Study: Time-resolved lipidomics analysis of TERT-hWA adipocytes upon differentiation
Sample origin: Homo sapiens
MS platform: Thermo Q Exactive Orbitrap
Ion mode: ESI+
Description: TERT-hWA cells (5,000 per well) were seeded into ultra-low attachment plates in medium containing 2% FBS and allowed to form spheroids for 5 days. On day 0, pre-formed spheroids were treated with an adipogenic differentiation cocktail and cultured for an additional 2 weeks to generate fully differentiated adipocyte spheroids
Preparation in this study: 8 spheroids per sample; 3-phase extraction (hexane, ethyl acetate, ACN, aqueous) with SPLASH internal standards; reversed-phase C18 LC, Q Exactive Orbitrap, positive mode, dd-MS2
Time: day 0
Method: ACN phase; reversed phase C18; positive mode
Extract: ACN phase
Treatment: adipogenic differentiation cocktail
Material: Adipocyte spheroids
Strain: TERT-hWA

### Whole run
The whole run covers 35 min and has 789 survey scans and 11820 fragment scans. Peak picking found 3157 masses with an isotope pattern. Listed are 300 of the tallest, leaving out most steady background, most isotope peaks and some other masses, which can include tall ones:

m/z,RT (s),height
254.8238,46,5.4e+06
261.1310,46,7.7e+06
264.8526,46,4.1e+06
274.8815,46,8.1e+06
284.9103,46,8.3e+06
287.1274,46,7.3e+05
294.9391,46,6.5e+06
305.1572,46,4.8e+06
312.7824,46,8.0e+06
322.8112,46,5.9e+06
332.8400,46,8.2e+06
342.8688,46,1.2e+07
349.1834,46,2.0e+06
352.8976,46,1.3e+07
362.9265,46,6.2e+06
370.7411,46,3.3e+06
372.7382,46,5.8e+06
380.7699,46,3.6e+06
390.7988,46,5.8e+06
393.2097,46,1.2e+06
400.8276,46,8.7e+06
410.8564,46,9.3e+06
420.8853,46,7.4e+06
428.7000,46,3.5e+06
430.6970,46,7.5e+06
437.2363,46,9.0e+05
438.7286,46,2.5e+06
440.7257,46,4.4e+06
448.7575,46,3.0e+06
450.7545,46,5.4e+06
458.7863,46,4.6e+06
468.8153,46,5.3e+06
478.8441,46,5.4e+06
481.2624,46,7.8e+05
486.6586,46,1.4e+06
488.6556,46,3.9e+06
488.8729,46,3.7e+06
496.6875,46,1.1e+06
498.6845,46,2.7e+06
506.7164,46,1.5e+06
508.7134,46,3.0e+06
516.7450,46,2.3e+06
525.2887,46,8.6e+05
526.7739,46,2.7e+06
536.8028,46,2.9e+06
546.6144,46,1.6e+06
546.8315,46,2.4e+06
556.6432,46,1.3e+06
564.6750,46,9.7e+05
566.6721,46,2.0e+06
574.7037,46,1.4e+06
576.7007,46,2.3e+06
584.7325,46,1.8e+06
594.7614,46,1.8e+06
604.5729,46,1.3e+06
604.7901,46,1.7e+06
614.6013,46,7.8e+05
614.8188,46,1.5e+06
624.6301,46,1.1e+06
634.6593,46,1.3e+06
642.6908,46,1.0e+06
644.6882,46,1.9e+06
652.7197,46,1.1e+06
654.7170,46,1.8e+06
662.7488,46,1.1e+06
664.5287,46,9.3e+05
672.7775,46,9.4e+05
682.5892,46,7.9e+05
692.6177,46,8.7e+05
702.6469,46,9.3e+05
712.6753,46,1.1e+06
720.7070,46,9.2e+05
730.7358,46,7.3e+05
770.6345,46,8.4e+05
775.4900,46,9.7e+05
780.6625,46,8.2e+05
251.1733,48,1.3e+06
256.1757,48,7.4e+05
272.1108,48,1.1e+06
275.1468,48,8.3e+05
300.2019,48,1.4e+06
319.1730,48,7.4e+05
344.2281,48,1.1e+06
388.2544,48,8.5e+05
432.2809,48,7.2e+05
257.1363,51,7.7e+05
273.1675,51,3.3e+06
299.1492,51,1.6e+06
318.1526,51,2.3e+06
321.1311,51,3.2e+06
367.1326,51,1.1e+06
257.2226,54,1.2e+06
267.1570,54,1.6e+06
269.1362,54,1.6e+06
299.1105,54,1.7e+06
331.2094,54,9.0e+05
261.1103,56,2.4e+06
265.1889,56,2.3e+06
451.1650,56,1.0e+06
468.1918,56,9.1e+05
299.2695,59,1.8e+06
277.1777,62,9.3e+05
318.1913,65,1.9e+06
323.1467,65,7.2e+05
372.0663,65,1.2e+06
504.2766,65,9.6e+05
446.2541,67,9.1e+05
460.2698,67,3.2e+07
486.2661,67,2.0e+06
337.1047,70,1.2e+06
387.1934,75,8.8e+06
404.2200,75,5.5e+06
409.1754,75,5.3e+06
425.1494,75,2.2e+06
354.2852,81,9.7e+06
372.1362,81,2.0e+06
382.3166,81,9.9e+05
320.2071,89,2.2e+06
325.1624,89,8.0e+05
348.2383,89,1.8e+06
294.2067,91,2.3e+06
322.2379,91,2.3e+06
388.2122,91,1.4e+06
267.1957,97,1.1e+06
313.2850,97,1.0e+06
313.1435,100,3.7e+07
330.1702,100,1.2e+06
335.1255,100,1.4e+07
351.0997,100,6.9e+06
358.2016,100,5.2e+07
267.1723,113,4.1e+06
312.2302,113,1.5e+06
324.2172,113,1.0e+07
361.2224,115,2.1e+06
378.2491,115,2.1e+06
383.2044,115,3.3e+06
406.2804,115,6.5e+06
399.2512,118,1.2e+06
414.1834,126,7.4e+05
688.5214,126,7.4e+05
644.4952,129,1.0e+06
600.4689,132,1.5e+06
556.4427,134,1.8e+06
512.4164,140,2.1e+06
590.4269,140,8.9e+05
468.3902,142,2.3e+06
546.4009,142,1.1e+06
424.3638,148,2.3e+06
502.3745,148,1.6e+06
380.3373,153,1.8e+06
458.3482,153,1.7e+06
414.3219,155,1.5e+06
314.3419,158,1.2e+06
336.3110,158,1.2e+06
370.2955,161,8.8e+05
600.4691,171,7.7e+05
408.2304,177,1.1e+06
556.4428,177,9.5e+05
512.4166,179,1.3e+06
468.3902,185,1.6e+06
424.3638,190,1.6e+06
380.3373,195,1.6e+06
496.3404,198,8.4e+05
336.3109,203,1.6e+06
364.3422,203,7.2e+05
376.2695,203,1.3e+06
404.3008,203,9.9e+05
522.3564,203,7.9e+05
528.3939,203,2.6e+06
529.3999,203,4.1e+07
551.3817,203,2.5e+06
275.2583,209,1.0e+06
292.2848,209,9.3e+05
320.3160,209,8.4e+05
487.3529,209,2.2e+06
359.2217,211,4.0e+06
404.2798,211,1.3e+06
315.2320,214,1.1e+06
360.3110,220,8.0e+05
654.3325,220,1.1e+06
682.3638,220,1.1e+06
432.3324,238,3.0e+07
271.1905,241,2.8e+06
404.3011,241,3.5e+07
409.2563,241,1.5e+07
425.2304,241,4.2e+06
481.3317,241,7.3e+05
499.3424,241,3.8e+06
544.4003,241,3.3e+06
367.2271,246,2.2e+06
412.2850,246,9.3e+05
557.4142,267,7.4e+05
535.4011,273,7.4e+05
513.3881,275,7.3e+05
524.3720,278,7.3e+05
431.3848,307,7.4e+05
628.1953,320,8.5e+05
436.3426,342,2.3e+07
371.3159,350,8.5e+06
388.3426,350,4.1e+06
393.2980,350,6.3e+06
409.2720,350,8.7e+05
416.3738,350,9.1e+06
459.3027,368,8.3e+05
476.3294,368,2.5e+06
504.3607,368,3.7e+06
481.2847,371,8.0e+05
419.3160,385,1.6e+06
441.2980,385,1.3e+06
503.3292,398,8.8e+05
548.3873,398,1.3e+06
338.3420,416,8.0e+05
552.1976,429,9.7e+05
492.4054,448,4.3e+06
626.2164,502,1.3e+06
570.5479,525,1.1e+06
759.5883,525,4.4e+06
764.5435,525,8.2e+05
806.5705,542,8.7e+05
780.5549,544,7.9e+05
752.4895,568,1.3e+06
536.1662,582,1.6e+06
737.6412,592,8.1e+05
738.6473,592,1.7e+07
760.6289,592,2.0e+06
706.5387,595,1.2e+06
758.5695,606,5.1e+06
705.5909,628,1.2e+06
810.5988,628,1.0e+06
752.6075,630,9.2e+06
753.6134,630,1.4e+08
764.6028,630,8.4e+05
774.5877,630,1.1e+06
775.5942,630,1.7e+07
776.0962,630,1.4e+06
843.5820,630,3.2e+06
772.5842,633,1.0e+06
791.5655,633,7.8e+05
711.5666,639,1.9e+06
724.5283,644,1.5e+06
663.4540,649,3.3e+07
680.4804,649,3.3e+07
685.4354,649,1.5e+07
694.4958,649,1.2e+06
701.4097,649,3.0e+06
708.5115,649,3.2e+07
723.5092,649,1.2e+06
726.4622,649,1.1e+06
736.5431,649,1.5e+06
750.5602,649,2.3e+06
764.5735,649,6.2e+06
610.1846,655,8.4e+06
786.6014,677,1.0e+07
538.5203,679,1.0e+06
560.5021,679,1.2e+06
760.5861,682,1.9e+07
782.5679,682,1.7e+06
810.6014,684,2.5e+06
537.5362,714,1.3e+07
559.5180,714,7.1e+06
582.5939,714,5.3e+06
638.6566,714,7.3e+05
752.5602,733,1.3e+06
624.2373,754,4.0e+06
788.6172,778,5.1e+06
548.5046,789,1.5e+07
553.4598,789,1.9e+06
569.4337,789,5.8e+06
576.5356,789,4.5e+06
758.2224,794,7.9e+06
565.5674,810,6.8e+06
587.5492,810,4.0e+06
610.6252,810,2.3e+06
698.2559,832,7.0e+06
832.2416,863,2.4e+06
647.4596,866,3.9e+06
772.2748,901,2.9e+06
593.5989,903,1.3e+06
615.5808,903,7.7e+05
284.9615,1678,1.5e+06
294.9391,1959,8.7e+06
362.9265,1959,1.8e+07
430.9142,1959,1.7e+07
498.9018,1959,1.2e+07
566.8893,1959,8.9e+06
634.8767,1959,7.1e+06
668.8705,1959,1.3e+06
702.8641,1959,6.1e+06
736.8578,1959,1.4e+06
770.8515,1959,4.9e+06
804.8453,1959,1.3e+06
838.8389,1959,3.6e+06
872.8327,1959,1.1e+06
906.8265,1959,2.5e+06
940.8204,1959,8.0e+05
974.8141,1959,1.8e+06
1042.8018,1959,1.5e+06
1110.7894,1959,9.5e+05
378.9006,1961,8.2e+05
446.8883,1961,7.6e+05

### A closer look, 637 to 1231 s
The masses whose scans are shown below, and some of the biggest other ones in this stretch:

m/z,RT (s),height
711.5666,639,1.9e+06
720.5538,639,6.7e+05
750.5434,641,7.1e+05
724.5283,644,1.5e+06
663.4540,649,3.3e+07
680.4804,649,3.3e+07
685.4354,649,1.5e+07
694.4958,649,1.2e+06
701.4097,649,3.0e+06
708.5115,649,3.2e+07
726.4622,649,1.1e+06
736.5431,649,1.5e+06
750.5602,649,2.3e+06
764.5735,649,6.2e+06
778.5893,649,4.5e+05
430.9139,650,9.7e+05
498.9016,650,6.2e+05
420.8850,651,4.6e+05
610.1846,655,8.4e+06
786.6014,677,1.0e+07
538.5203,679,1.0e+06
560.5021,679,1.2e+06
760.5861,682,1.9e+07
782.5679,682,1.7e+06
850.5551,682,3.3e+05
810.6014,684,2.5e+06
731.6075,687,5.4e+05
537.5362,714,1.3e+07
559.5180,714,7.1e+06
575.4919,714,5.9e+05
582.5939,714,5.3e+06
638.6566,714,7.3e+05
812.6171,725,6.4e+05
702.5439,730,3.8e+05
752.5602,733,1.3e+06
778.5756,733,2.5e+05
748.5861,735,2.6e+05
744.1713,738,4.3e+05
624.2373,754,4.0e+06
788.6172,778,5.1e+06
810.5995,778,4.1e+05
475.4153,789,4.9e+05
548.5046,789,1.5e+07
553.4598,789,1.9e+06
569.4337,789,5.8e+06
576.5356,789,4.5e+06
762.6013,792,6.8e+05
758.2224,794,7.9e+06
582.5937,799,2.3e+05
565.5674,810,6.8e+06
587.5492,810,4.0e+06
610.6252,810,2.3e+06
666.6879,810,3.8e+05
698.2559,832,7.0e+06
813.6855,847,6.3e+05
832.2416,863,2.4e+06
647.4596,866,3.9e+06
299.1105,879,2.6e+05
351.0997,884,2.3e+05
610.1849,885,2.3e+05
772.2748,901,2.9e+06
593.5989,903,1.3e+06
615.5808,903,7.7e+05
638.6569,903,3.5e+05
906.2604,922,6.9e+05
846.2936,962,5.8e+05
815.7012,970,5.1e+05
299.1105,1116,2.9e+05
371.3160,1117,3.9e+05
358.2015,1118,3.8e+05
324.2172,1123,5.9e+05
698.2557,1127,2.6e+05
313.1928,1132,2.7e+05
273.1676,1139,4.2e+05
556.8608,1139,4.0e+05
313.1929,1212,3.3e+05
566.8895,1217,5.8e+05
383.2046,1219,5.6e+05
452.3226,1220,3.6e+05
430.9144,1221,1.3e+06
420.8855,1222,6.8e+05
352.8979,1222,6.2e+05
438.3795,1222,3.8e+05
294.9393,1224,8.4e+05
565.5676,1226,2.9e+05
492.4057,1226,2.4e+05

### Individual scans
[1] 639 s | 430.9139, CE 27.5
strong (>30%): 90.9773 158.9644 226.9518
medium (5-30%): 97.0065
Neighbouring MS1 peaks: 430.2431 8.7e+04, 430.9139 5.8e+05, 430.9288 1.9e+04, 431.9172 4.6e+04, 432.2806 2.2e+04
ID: Reads as salt cluster ion.

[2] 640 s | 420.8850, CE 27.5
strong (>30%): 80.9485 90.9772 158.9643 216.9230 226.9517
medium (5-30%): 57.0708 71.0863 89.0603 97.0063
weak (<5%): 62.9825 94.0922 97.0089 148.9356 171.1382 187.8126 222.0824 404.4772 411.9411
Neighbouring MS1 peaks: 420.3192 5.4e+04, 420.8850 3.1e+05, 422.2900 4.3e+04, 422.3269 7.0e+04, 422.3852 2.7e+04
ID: Reads as inorganic or metal-containing ion.

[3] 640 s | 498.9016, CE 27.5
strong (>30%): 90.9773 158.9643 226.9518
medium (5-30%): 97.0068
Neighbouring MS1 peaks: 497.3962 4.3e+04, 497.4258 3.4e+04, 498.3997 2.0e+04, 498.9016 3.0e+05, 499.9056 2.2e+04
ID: Reads as salt cluster ion.

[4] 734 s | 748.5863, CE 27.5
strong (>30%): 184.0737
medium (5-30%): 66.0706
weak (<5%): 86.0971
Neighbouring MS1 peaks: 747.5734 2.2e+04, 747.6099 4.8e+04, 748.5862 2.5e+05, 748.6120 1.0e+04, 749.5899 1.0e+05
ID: phosphatidylcholine; PC 33:0; C41H82NO8P; [M+H]+.
Peak assignments:
184.0737 C5H15NO4P+

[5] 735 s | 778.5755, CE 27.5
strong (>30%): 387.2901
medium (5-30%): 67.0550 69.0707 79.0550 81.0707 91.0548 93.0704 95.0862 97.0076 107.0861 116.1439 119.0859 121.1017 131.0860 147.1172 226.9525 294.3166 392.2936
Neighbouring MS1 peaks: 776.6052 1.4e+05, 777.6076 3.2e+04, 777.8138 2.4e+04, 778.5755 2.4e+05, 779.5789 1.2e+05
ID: Ion formula C45H81NO7P+; adduct and structure open. Likely class: Glycerophospholipids.
Peak assignments:
67.0550 C5H7+
69.0707 C5H9+
79.0550 C6H7+
81.0707 C6H9+
91.0548 C7H7+
93.0704 C7H9+
95.0862 C7H11+
107.0861 C8H11+
116.1439 C7H18N+
119.0859 C9H11+
121.1017 C9H13+
131.0860 C10H11+
147.1172 C11H15+
294.3166 C20H40N+
387.2901 C25H39O3+
392.2936 C20H43NO4P+

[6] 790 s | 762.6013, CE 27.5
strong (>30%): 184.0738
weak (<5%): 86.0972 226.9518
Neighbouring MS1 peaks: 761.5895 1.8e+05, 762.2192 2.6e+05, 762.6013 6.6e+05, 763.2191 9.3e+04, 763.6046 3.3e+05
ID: Level 3: PC 34:0 | C42H84NO8P | [M+H]+. Sum composition; the individual chains are not resolved.
Peak assignments:
86.0972 C5H12N+
184.0738 C5H15NO4P+

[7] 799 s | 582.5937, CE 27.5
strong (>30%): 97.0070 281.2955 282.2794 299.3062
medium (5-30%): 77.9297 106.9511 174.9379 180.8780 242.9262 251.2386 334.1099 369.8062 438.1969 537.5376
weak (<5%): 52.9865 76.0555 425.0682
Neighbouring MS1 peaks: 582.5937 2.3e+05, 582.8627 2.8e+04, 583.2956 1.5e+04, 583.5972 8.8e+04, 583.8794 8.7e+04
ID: Ion formula C36H76N3O2+; adduct and structure open. Another ion of the same compound would help confirm this.
Peak assignments:
281.2955 C18H37N2+
282.2794 C18H36NO+
299.3062 C18H39N2O+
537.5376 C34H69N2O2+

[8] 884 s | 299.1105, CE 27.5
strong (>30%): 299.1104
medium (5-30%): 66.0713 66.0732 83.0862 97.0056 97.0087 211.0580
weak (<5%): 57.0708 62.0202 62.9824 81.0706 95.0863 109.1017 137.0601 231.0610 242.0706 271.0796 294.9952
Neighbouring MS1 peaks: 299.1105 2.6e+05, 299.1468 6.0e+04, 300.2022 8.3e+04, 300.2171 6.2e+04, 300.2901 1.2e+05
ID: Ion formula C12H20NaO7+; adduct and structure open.

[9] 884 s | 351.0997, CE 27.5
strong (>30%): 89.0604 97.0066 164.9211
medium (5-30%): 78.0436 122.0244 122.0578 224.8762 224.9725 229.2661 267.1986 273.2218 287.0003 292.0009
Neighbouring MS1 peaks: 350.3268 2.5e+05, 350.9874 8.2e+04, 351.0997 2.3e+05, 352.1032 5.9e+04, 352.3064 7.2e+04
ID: Ion formula C19H20KO4+; adduct and structure open. Another ion of the same compound would help confirm this. Much of the strong signal is not assigned to this ion.

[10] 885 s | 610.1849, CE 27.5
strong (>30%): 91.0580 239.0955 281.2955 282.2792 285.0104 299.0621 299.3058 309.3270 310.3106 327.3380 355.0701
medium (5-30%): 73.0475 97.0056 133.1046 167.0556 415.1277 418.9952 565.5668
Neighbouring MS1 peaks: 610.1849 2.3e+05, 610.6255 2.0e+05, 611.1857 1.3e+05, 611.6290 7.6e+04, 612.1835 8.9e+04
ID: Reads as siloxane background ion. A better scan would help confirm this.

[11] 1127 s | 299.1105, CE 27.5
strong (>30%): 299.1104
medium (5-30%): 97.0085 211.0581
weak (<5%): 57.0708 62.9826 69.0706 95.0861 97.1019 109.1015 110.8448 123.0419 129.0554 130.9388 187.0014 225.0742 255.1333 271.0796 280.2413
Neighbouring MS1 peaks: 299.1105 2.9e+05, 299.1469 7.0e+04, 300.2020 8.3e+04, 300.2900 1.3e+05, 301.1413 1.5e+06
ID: Ion formula probably C12H20NaO7+.

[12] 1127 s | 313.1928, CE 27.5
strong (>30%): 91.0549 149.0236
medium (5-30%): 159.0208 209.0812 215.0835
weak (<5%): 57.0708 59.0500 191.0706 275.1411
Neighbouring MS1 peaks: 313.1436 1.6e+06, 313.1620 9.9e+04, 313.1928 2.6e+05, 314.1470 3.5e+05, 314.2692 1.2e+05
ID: Small ions: 91.0549 C7H7+. Often a marker: 91.0549 (benzyl or tropylium); isomers are possible. Ranked ion formulas (unconfirmed): C17H30O3P+, score 0.22. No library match. The spectrum may be mixed.

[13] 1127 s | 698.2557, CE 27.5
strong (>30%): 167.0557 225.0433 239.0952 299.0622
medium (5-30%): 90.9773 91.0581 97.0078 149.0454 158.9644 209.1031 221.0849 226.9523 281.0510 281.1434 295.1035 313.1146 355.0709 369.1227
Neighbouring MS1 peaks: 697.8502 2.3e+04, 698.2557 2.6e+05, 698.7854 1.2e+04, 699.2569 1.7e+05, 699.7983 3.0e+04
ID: Reads as siloxane background ion.

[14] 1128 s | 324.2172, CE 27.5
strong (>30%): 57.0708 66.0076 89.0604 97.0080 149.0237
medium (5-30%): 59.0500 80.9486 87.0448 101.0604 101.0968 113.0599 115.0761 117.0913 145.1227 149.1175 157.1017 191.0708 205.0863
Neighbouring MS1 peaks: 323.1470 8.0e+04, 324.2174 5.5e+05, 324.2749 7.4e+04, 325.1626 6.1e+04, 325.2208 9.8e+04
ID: Ion formula probably C18H30NO4+.
Peak assignments:
57.0708 C4H9+
59.0500 C3H7O+
87.0448 C4H7O2+
101.0604 C5H9O2+
101.0968 C6H13O+
113.0599 C6H9O2+
115.0761 C6H11O2+
117.0913 C6H13O2+
145.1227 C8H17O2+
149.0237 C8H5O3+
149.1175 C7H17O3+
157.1017 C12H13+

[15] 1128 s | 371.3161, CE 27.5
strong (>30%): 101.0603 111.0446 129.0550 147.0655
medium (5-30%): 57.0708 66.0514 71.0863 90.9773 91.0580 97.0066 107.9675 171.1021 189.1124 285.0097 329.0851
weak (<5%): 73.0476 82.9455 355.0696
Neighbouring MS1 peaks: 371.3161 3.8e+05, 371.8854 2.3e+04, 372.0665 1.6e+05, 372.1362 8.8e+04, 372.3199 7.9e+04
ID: [M+H]+ of C22H42O4, probably Di(2-ethylhexyl) adipate, CCCCC(CC)COC(=O)CCCCC(=O)OCC(CC)CCCC. Likely class: Fatty Acyls.
Peak assignments:
57.0708 C4H9+ (piece *CCCC)
71.0863 C5H11+
101.0603 C5H9O2+
111.0446 C6H7O2+
129.0550 C6H9O3+
147.0655 C6H11O4+
171.1021 C9H15O3+
189.1124 C9H17O4+
Chance of each structure for C22H42O4 [M+H]+:
Di(2-ethylhexyl) adipate, CCCCC(CC)COC(=O)CCCCC(=O)OCC(CC)CCCC (0.86)
something else (0.14)

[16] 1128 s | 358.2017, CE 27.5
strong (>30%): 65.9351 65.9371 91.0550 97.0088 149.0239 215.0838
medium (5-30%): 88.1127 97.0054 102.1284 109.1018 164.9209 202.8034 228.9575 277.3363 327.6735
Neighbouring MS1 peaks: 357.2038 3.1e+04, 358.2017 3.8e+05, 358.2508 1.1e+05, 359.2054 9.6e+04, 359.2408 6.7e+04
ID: Ion formula probably C21H28NO4+. Much of the strong signal is not assigned to this ion.

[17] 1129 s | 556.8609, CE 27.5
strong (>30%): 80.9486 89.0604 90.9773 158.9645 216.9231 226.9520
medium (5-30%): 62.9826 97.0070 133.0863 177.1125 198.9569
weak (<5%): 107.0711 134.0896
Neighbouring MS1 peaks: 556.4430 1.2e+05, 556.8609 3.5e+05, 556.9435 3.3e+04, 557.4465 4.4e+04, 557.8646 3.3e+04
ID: Reads as inorganic or metal-containing ion.

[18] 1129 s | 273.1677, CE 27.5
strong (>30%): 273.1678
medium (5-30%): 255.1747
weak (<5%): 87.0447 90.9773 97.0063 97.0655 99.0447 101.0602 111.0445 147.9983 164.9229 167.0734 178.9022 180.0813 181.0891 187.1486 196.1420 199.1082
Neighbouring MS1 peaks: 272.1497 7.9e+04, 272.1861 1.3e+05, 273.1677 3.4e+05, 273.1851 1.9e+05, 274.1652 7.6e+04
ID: Ion formula C12H26NaO5+; adduct and structure open. Another ion of the same compound would help confirm this. The spectrum may be mixed.

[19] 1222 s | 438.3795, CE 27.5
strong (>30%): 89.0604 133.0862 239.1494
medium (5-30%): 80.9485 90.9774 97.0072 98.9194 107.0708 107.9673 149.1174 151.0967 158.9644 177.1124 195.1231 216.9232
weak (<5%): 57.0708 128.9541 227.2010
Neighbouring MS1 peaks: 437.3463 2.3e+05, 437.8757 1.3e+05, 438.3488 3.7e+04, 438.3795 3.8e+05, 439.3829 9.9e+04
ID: Likely formula C23H48O6 ([M+NH4]+, ion C23H52NO6+). Likely class: Organooxygen compounds.
Peak assignments:
57.0708 C4H9+
107.0708 C4H11O3+
149.1174 C7H17O3+
151.0967 C6H15O4+
195.1231 C8H19O5+
227.2010 C14H27O2+
239.1494 C10H23O6+
Chance of each structure for C23H48O6 [M+NH4]+:
2-[2-[2-[2-(2-tridecoxyethoxy)ethoxy]ethoxy]ethoxy]ethanol, CCCCCCCCCCCCCOCCOCCOCCOCCOCCO (0.13)
CCCCCCCCCCCC(C)OCCOCCOCCOCCOCCO (in silico) (0.08)
CCCCCCCC(CCCCC)OCCOCCOCCOCCOCCO (0.03)
something else (0.76)

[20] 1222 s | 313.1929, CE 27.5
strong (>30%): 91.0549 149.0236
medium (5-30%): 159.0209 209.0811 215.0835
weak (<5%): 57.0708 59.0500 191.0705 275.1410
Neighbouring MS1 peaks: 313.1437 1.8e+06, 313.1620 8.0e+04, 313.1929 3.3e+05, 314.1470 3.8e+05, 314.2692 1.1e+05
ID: Small ions: 91.0549 C7H7+. Often a marker: 91.0549 (benzyl or tropylium); isomers are possible. Ranked ion formulas (unconfirmed): C17H30O3P+, score 0.34. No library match. The spectrum may be mixed.

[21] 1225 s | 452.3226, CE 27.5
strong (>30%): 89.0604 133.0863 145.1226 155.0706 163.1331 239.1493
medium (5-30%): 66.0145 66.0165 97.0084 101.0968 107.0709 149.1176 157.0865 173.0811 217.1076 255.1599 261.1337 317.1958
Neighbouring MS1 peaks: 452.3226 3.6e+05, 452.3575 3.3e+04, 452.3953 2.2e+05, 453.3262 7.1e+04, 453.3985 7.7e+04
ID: [M+NH4]+ of C22H42O8, probably Bis[2-(2-butoxyethoxy)ethyl] hexandioate, CCCCOCCOCCOC(=O)CCCCC(=O)OCCOCCOCCCC.
Peak assignments:
89.0604 C4H9O2+
101.0968 C6H13O+ (piece *CCOCCCC)
107.0709 C4H11O3+
133.0863 C6H13O3+
145.1226 C8H17O2+ (piece *CCOCCOCCCC)
149.1176 C7H17O3+
155.0706 C8H11O3+
157.0865 C8H13O3+
163.1331 C8H19O3+ (piece *OCCOCCOCCCC)
173.0811 C8H13O4+
217.1076 C10H17O5+
239.1493 C10H23O6+
Chance of each structure for C22H42O8 [M+NH4]+:
Bis[2-(2-butoxyethoxy)ethyl] hexandioate, CCCCOCCOCCOC(=O)CCCCC(=O)OCCOCCOCCCC (0.71)
something else (0.29)

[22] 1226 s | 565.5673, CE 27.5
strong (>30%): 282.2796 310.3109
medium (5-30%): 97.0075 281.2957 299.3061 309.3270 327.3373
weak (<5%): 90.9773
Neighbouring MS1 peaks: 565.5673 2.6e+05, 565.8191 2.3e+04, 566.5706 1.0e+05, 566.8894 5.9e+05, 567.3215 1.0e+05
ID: [M+H]+ of C36H72N2O2; probably N-[2-(hexadecanoylamino)ethyl]octadecanamide, CCCCCCCCCCCCCCCCCC(=O)NCCNC(=O)CCCCCCCCCCCCCCC or a near isomer. Likely class: Fatty Acyls.
Peak assignments:
281.2957 C18H37N2+
282.2796 C18H36NO+
299.3061 C18H39N2O+
309.3270 C20H41N2+
310.3109 C20H40NO+
327.3373 C20H43N2O+

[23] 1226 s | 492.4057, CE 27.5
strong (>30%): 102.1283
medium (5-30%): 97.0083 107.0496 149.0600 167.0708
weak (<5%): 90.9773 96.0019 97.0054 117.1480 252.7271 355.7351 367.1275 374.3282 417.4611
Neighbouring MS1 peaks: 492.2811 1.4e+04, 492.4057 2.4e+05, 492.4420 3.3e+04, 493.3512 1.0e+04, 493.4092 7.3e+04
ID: Ion formula probably C30H54NO4+. This spectrum alone may not be enough to confirm it.
Peak assignments:
102.1283 C6H16N+
107.0496 C7H7O+
149.0600 C9H9O2+
167.0708 C9H11O3+

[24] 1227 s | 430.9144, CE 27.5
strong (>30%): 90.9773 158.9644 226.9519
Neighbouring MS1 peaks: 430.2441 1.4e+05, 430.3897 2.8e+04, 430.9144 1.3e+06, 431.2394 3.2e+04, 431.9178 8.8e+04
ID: Reads as salt cluster ion.

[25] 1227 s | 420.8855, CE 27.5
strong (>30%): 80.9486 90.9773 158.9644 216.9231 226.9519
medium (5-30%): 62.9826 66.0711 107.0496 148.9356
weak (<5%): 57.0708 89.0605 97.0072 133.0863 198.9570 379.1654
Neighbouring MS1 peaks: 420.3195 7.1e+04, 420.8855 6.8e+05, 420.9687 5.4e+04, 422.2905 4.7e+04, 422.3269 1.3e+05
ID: Reads as inorganic or metal-containing ion.

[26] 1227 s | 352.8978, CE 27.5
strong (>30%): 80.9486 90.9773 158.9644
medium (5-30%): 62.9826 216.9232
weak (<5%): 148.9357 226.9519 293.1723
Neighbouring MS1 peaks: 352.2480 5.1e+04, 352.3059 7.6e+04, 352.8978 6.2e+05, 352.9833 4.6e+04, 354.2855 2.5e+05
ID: Reads as inorganic or metal-containing ion.

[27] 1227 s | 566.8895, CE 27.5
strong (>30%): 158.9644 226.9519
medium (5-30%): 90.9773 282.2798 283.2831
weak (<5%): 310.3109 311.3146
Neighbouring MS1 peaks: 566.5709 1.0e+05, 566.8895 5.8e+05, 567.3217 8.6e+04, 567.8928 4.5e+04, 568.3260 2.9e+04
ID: Reads as salt cluster ion.

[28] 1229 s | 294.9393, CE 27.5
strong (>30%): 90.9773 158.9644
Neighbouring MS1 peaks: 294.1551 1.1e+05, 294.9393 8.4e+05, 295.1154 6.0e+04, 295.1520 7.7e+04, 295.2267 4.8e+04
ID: Reads as salt cluster ion.

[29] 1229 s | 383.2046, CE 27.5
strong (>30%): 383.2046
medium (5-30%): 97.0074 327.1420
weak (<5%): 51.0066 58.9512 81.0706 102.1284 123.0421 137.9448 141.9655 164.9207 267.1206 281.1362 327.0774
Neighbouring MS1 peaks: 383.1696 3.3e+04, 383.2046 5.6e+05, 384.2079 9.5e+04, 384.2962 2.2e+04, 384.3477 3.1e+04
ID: [M+Na]+ of C18H32O7; best candidate, uncertain: Tributyl citrate, CCCCOC(=O)CC(O)(CC(=O)OCCCC)C(=O)OCCCC. Likely class: Carboxylic acids and derivatives.
Peak assignments:
81.0706 C6H9+
123.0421 C5H8NaO2+
267.1206 C12H20NaO5+
281.1362 C13H22NaO5+
327.1420 C14H24NaO7+
383.2046 C18H32NaO7+ precursor
Chance of each structure for C18H32O7 [M+Na]+:
Tributyl citrate, CCCCOC(=O)CC(O)(CC(=O)OCCCC)C(=O)OCCCC (0.57)
tris(2-methylpropyl) 2-hydroxypropane-1,2,3-tricarboxylate, CC(C)COC(=O)CC(O)(CC(=O)OCC(C)C)C(=O)OCC(C)C (0.07)
something else (0.36)

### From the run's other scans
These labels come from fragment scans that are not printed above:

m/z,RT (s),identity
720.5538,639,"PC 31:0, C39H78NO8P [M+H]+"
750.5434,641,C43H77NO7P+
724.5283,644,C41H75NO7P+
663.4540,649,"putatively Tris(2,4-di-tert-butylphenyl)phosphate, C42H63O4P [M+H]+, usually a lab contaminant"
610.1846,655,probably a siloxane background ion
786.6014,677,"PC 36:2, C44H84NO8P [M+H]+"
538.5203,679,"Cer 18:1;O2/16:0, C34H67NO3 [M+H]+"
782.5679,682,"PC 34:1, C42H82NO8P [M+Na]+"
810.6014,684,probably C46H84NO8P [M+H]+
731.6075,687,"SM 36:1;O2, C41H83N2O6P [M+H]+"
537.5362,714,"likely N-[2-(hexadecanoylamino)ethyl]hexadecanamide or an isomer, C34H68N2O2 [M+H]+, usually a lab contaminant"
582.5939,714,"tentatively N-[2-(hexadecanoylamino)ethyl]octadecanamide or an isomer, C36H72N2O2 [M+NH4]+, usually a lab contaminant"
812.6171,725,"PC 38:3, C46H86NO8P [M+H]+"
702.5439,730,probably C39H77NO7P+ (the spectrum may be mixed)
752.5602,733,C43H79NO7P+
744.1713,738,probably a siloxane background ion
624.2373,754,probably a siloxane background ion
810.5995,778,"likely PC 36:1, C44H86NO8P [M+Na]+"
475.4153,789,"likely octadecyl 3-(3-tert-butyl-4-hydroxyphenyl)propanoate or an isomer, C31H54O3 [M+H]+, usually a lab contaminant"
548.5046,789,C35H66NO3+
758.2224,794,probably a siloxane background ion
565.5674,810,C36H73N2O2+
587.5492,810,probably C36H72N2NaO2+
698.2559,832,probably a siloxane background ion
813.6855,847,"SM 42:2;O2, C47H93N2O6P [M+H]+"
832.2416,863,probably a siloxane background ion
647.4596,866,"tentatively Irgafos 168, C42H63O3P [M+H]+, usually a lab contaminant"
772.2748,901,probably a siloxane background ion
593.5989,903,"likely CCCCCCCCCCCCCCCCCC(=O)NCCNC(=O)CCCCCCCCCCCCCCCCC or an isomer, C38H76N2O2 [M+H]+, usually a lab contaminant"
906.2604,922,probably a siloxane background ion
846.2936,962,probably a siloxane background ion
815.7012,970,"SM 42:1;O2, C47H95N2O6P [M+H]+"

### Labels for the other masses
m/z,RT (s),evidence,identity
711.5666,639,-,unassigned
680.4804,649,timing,"probably [M+NH4]+ of the molecule that gives 663.4540 (putatively Tris(2,4-di-tert-butylphenyl)phosphate), usually a lab contaminant"
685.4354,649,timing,"probably [M+Na]+ of the molecule that gives 663.4540 (putatively Tris(2,4-di-tert-butylphenyl)phosphate), usually a lab contaminant"
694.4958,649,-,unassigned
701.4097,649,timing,"probably [M+K]+ of the molecule that gives 663.4540 (putatively Tris(2,4-di-tert-butylphenyl)phosphate), usually a lab contaminant"
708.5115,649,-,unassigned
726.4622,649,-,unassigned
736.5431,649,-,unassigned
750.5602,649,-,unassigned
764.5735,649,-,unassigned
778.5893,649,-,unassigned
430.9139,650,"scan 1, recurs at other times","probably a salt cluster ion (perhaps background, or a peak's tail)"
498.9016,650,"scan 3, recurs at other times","probably a salt cluster ion (perhaps background, or a peak's tail)"
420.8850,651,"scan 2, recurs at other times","probably an inorganic or metal-containing ion (perhaps background, or a peak's tail)"
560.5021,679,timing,probably [M+Na]+ of the molecule that gives 538.5203 (Cer 18:1;O2/16:0)
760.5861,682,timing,probably [M+H]+ of the molecule that gives 782.5679 (PC 34:1)
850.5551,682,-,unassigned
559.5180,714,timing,"probably [M+Na]+ of the molecule that gives 537.5362 (likely N-[2-(hexadecanoylamino)ethyl]hexadecanamide or an isomer), usually a lab contaminant"
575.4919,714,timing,"probably [M+K]+ of the molecule that gives 537.5362 (likely N-[2-(hexadecanoylamino)ethyl]hexadecanamide or an isomer), usually a lab contaminant"
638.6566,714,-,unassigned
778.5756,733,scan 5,C45H81NO7P+
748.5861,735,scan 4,"PC 33:0, C41H82NO8P [M+H]+"
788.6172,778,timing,probably [M+H]+ of the molecule that gives 810.5995 (likely PC 36:1)
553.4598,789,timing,probably [M+Na]+ of the molecule that gives 548.5046 (C35H62O3)
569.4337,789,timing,probably [M+K]+ of the molecule that gives 548.5046 (C35H62O3)
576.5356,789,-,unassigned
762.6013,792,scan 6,"PC 34:0, C42H84NO8P [M+H]+"
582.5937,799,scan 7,probably C36H76N3O2+
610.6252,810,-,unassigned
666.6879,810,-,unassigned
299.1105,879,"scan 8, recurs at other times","probably C12H20NaO7+ (perhaps background, or a peak's tail)"
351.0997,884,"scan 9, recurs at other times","probably C19H20KO4+ (the spectrum may be mixed) (perhaps background, or a peak's tail)"
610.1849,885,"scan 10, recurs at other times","probably a siloxane background ion (perhaps background, or a peak's tail)"
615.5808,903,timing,"probably [M+Na]+ of the molecule that gives 593.5989 (C38H76N2O2), usually a lab contaminant"
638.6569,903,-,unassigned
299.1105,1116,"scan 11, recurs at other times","tentatively C12H20NaO7+ (perhaps background, or a peak's tail)"
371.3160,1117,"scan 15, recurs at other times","likely Di(2-ethylhexyl) adipate, C22H42O4 [M+H]+, usually a lab contaminant (perhaps background, or a peak's tail)"
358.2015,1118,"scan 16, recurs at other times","tentatively C21H28NO4+ (the spectrum may be mixed) (perhaps background, or a peak's tail)"
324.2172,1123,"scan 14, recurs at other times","tentatively C18H30NO4+ (perhaps background, or a peak's tail)"
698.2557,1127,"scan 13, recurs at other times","probably a siloxane background ion (perhaps background, or a peak's tail)"
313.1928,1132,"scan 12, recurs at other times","unassigned (perhaps background, or a peak's tail)"
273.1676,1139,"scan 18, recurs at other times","probably C12H26NaO5+ (the spectrum may be mixed) (perhaps background, or a peak's tail)"
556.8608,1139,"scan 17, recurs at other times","probably an inorganic or metal-containing ion (perhaps background, or a peak's tail)"
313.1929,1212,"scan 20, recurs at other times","unassigned (perhaps background, or a peak's tail)"
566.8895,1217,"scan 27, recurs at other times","probably a salt cluster ion (perhaps background, or a peak's tail)"
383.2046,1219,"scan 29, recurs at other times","tentatively Tributyl citrate, C18H32O7 [M+Na]+, usually a lab contaminant (perhaps background, or a peak's tail)"
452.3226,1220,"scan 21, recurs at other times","likely Bis[2-(2-butoxyethoxy)ethyl] hexandioate, C22H42O8 [M+NH4]+, usually a lab contaminant (perhaps background, or a peak's tail)"
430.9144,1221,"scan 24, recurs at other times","probably a salt cluster ion (perhaps background, or a peak's tail)"
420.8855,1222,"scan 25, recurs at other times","probably an inorganic or metal-containing ion (perhaps background, or a peak's tail)"
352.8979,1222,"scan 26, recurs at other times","probably an inorganic or metal-containing ion (perhaps background, or a peak's tail)"
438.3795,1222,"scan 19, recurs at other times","probably C23H48O6 [M+NH4]+ (perhaps background, or a peak's tail)"
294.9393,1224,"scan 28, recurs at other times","probably a salt cluster ion (perhaps background, or a peak's tail)"
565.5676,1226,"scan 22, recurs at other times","likely N-[2-(hexadecanoylamino)ethyl]octadecanamide or an isomer, C36H72N2O2 [M+H]+, usually a lab contaminant (perhaps background, or a peak's tail)"
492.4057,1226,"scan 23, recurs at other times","tentatively C30H54NO4+ (perhaps background, or a peak's tail)"

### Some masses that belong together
- At 649 s, 4 masses probably come from one molecule, putatively Tris(2,4-di-tert-butylphenyl)phosphate (C42H63O4P), usually a lab contaminant: 663.4540 [M+H]+, 685.4354 [M+Na]+, 680.4804 [M+NH4]+ and 701.4097 [M+K]+.
- At 679 s, 2 masses probably come from one molecule, Cer 18:1;O2/16:0 (C34H67NO3): 538.5203 [M+H]+ and 560.5021 [M+Na]+.
- At 682 s, 2 masses probably come from one molecule, PC 34:1 (C42H82NO8P): 782.5679 [M+Na]+ and 760.5861 [M+H]+.
- At 714 s, 3 masses probably come from one molecule, likely N-[2-(hexadecanoylamino)ethyl]hexadecanamide or an isomer (C34H68N2O2), usually a lab contaminant: 537.5362 [M+H]+, 559.5180 [M+Na]+ and 575.4919 [M+K]+.
- At 778 s, 2 masses probably come from one molecule, likely PC 36:1 (C44H86NO8P): 810.5995 [M+Na]+ and 788.6172 [M+H]+.
- At 789 s, 3 masses probably come from one molecule, C35H62O3: 548.5046 [M+NH4]+, 553.4598 [M+Na]+ and 569.4337 [M+K]+.
- At 903 s, 2 masses probably come from one molecule, likely CCCCCCCCCCCCCCCCCC(=O)NCCNC(=O)CCCCCCCCCCCCCCCCC or an isomer (C38H76N2O2), usually a lab contaminant: 593.5989 [M+H]+ and 615.5808 [M+Na]+.